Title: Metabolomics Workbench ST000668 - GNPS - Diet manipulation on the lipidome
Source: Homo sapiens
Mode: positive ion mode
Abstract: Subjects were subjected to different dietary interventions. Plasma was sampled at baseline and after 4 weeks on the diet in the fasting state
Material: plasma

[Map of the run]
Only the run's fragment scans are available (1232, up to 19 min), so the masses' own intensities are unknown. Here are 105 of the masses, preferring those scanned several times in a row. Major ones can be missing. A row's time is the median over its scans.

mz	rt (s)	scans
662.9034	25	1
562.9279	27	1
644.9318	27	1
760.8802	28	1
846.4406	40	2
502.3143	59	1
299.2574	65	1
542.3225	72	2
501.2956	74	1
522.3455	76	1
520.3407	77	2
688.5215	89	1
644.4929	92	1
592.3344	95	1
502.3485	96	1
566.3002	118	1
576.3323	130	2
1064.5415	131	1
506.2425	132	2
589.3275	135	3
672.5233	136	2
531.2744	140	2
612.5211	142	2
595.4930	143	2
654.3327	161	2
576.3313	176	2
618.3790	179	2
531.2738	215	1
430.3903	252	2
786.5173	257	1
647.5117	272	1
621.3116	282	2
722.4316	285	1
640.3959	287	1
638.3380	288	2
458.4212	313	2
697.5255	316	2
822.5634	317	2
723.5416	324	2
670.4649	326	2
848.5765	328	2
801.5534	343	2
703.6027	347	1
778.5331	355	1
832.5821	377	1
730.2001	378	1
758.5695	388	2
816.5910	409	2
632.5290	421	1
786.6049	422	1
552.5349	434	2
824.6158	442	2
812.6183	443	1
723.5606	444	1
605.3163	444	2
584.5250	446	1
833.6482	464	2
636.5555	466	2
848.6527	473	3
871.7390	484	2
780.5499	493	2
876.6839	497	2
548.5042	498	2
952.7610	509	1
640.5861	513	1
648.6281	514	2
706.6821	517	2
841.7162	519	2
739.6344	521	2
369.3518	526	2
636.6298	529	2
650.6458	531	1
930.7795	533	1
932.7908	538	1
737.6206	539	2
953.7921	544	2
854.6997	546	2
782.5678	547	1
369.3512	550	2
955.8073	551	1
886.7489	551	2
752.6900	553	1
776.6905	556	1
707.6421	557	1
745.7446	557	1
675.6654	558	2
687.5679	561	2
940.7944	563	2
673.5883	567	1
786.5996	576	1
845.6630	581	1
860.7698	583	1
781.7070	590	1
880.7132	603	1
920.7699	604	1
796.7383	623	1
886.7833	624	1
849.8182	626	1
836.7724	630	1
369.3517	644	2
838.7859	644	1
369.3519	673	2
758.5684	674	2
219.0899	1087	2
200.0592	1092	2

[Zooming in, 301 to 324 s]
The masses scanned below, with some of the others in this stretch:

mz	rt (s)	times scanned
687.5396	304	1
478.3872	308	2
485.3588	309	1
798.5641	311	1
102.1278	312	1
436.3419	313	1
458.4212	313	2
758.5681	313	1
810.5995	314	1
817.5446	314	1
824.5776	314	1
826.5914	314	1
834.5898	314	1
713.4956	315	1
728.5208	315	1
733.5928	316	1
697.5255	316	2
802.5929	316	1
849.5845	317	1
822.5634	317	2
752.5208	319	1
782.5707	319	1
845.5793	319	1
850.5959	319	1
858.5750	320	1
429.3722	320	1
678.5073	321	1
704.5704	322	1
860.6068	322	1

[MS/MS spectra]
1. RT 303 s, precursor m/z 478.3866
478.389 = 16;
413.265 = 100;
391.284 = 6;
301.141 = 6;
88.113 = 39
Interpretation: Best ion formula, uncertain: C29H52NO4+. A better scan would help confirm this. Much of the strong signal is not assigned to this ion.

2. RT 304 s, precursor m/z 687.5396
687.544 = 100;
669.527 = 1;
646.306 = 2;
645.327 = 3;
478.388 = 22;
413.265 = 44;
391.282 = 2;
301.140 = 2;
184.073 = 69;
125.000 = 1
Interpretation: Best ion formula, uncertain: C38H76N2O6P+. A better scan would help confirm this.
Peak assignments:
  184.073 C5H15NO4P+
  687.544 C38H76N2O6P+ precursor

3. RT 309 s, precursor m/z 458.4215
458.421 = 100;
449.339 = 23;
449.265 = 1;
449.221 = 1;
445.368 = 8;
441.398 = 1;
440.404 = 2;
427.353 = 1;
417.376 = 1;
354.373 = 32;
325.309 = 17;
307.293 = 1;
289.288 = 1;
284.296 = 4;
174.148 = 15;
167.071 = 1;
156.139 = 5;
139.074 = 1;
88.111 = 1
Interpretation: Best ion formula, uncertain: C27H56NO4+.
Peak assignments:
  156.139 C9H18NO+
  174.148 C9H20NO2+
  284.296 C18H38NO+
  325.309 C21H41O2+
  354.373 C23H48NO+
  458.421 C27H56NO4+ precursor

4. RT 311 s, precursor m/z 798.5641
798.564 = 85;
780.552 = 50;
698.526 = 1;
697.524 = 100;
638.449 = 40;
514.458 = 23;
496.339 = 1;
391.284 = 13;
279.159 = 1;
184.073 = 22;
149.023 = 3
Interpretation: Best ion formula, uncertain: C44H81NO9P+. Class: Glycerophospholipids.
Peak assignments:
  184.073 C5H15NO4P+
  391.284 C24H39O4+
  780.552 C44H79NO8P+ (H2O lost)
  798.564 C44H81NO9P+ precursor

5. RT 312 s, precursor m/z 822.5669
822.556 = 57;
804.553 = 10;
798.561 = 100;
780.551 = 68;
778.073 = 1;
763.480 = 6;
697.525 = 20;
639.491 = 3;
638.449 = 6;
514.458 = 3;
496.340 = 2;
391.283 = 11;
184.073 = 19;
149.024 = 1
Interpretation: Composition C46H81NO9P+; not identified further.

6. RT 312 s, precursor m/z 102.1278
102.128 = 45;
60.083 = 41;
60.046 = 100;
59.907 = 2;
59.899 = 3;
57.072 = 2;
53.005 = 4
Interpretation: Best ion formula, uncertain: C6H16N+. Much of the strong signal is not assigned to this ion.

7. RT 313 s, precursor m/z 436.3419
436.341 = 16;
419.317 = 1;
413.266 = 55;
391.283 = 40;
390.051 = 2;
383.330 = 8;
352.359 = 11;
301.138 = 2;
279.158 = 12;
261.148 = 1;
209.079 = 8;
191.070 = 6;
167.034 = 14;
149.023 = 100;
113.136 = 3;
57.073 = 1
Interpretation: Composition C26H46NO4+; not identified further. May be an in-source fragment.
Peak assignments:
  149.023 C8H5O3+
  167.034 C8H7O4+
  191.070 C11H11O3+
  209.079 C11H13O4+
  279.158 C16H23O4+
  352.359 C23H46NO+ (C3O3 lost)
  391.283 C24H39O4+ (C2H7N lost)
  436.341 C26H46NO4+ precursor

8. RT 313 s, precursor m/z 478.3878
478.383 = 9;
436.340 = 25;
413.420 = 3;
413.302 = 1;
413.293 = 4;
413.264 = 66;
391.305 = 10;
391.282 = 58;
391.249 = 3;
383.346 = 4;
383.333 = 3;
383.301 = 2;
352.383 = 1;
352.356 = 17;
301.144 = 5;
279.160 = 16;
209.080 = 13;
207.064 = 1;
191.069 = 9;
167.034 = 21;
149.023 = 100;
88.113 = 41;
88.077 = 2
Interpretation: Best ion formula, uncertain: C29H52NO4+. May be an in-source fragment.
Peak assignments:
  88.113 C5H14N+
  149.023 C8H5O3+
  167.034 C8H7O4+
  191.069 C11H11O3+
  209.080 C11H13O4+
  279.160 C16H23O4+
  352.356 C23H46NO+
  391.282 C24H39O4+ (C5H13N lost)
  436.340 C26H46NO4+ (C3H6 lost)

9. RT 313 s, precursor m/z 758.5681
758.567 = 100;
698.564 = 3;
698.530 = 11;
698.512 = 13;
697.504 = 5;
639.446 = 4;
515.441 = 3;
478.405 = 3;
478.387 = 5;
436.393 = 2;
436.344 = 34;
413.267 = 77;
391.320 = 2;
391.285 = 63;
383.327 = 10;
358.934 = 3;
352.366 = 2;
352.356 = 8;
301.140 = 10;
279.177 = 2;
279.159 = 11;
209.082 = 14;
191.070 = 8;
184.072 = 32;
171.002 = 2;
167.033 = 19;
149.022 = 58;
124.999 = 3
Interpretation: Ion C42H81NO8P+, likely [M+H]+ of C42H80NO8P; structure open.
Peak assignments:
  149.022 C8H5O3+
  167.033 C8H7O4+
  184.072 C5H15NO4P+
  191.070 C11H11O3+
  209.082 C11H13O4+
  279.159 C16H23O4+
  301.140 C11H26O7P+
  352.356 C23H46NO+
  391.285 C24H39O4+
  436.344 C26H46NO4+
  478.387 C29H52NO4+
  515.441 C34H59O3+
  698.512 C39H73NO7P+ (C3H8O lost)
  758.567 C42H81NO8P+ precursor

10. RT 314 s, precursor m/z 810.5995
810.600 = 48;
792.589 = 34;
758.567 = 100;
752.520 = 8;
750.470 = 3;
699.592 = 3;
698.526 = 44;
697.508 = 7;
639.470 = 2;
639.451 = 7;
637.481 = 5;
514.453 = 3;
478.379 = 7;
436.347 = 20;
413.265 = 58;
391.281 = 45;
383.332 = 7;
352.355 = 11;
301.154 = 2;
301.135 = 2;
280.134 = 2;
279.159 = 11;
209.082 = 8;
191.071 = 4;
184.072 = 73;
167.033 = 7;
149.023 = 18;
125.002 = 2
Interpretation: Lipid: PC 38:4 (C46H84NO8P, [M+H]+). Sum composition; the individual chains are not resolved.
Peak assignments:
  149.023 C8H5O3+
  167.033 C8H7O4+
  184.072 C5H15NO4P+
  209.082 C11H13O4+
  279.159 C16H23O4+
  352.355 C23H46NO+
  383.332 C27H43O+
  391.281 C24H39O4+
  637.481 C34H70O8P+
  698.526 C43H73NO4P+
  752.520 C42H75NO8P+ (C4H10 lost)
  758.567 C42H81NO8P+ (C4H4 lost)
  792.589 C46H83NO7P+ (H2O lost)
  810.600 C46H85NO8P+ precursor

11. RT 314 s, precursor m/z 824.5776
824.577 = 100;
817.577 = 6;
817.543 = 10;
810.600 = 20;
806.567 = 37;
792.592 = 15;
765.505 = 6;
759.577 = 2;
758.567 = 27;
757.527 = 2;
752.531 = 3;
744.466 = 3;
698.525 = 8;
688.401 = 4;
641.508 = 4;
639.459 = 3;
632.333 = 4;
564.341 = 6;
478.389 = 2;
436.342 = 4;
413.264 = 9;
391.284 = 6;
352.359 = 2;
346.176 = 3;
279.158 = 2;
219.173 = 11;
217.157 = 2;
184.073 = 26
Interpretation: A weak lead: PC 38:5;O, C46H82NO9P, [M+H]+.
Peak assignments:
  184.073 C5H15NO4P+
  217.157 C15H21O+
  219.173 C15H23O+
  279.158 C16H23O4+
  346.176 C16H29NO5P+
  352.359 C23H46NO+
  391.284 C24H39O4+
  413.264 C19H42O7P+
  436.342 C26H46NO4+
  478.389 C29H52NO4+
  639.459 C33H68O9P+
  698.525 C43H73NO4P+
  752.531 C46H75NO5P+
  758.567 C42H81NO8P+ (C4H2O lost)
  765.505 C43H74O9P+ (C3H9N lost)
  806.567 C46H81NO8P+ (H2O lost)
  824.577 C46H83NO9P+ precursor

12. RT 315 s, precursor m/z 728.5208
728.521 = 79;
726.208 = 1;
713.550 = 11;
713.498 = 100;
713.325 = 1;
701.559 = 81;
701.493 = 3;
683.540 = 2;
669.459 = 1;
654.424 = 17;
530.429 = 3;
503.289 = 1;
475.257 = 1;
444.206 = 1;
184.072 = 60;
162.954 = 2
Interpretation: Level 3: PC 32:3 | C40H74NO8P | [M+H]+. Sum composition; the individual chains are not resolved.
Peak assignments:
  184.072 C5H15NO4P+
  728.521 C40H75NO8P+ precursor

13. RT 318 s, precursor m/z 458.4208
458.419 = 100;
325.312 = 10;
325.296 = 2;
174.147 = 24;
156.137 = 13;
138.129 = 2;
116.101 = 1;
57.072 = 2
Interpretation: Best ion formula, uncertain: C27H56NO4+. A better scan would help confirm this.

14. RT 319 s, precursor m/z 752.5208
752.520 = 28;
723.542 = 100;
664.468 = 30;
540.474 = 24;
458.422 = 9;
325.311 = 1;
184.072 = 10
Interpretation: Best ion formula, uncertain: C42H75NO8P+. A better scan would help confirm this. Much of the strong signal is not assigned to this ion.

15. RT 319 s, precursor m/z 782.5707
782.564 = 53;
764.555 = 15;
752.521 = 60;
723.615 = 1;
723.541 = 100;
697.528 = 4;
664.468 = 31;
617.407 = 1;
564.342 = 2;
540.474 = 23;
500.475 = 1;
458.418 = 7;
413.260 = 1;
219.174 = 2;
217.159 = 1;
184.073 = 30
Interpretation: Composition C44H81NO8P+; not identified further.
Peak assignments:
  184.073 C5H15NO4P+
  458.418 C27H56NO4+
  664.468 C38H67NO6P+
  752.521 C42H75NO8P+ (C2H6 lost)
  764.555 C44H79NO7P+ (H2O lost)
  782.564 C44H81NO8P+ precursor

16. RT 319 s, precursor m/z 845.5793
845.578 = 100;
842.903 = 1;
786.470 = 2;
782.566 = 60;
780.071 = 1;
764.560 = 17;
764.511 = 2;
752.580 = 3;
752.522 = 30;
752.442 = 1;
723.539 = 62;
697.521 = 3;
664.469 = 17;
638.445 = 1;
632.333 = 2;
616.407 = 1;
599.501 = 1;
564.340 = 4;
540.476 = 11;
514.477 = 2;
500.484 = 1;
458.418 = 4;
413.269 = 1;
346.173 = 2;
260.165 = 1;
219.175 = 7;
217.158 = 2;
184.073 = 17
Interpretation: A weak lead: PC 40:9, C48H78NO8P, [M+NH4]+.
Peak assignments:
  184.073 C5H15NO4P+
  219.175 C15H23O+
  458.418 C27H56NO4+
  540.476 C36H62NO2+
  723.539 C41H76N2O6P+
  752.522 C42H75NO8P+ (C6H7N lost)
  764.560 C44H79NO7P+ (C4H3NO lost)
  845.578 C48H82N2O8P+ precursor

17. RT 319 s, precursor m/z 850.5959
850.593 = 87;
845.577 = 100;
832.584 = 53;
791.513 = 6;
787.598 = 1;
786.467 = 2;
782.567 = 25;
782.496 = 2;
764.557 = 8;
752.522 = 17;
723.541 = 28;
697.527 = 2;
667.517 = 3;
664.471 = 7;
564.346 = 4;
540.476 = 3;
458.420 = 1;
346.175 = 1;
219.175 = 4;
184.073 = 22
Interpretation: Best ion formula, uncertain: C48H85NO9P+.

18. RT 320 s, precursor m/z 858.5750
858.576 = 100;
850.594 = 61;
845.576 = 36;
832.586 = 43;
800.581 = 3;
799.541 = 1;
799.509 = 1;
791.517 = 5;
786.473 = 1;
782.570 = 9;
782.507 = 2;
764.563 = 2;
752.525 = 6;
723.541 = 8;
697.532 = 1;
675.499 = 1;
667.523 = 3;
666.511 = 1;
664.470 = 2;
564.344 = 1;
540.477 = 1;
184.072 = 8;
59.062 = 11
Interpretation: Best ion formula, uncertain: C50H76N5O7+. Another ion of the same compound would help confirm this. Much of the strong signal is not assigned to this ion.

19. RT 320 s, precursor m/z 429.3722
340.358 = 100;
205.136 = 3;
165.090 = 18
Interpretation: Composition C29H49O2+; not identified further. A better scan would help confirm this. Much of the strong signal is not assigned to this ion.

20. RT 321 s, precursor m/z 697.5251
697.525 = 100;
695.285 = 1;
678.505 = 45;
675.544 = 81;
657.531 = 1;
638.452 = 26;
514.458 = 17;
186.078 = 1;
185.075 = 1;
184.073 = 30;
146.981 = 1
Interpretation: Best ion formula, uncertain: C37H75N2NaO6P+. A better scan would help confirm this.
Peak assignments:
  638.452 C34H66NNaO6P+ (C3H9N lost)
  697.525 C37H75N2NaO6P+ precursor

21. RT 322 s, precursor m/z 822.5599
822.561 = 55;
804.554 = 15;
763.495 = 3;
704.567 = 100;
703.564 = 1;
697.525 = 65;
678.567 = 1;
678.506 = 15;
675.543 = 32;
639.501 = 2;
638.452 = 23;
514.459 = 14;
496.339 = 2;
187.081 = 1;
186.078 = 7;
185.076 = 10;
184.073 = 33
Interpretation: Best ion formula, uncertain: C46H81NO9P+. A better scan would help confirm this.

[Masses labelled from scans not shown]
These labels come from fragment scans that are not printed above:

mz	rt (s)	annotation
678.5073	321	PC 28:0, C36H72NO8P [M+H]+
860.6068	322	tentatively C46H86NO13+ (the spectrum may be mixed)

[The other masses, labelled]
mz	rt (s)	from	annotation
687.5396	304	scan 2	tentatively C38H76N2O6P+
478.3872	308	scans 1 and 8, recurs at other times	tentatively C29H52NO4+ (the spectrum may be mixed) (perhaps background, or a peak's tail)
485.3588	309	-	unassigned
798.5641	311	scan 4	tentatively C44H81NO9P+
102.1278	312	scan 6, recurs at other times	tentatively C6H16N+ (the spectrum may be mixed) (perhaps background, or a peak's tail)
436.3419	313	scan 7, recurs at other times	probably C26H46NO4+ (perhaps background, or a peak's tail)
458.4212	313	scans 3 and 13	tentatively C27H56NO4+
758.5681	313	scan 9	probably C42H80NO8P [M+H]+
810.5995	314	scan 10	PC 38:4, C46H84NO8P [M+H]+
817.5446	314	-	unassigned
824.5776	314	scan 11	tentatively PC 38:5;O, C46H82NO9P [M+H]+
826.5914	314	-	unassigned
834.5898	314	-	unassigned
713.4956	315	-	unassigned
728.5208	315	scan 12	PC 32:3, C40H74NO8P [M+H]+
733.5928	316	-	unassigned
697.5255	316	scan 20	tentatively C37H75N2NaO6P+
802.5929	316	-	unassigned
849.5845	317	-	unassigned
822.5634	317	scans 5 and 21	probably C46H81NO9P+
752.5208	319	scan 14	tentatively C42H75NO8P+ (the spectrum may be mixed)
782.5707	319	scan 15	C44H81NO8P+
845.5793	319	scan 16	tentatively PC 40:9, C48H78NO8P [M+NH4]+
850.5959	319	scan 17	tentatively C48H85NO9P+
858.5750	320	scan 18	tentatively C50H76N5O7+ (the spectrum may be mixed)
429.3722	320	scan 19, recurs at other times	probably C29H49O2+ (the spectrum may be mixed) (perhaps background, or a peak's tail)
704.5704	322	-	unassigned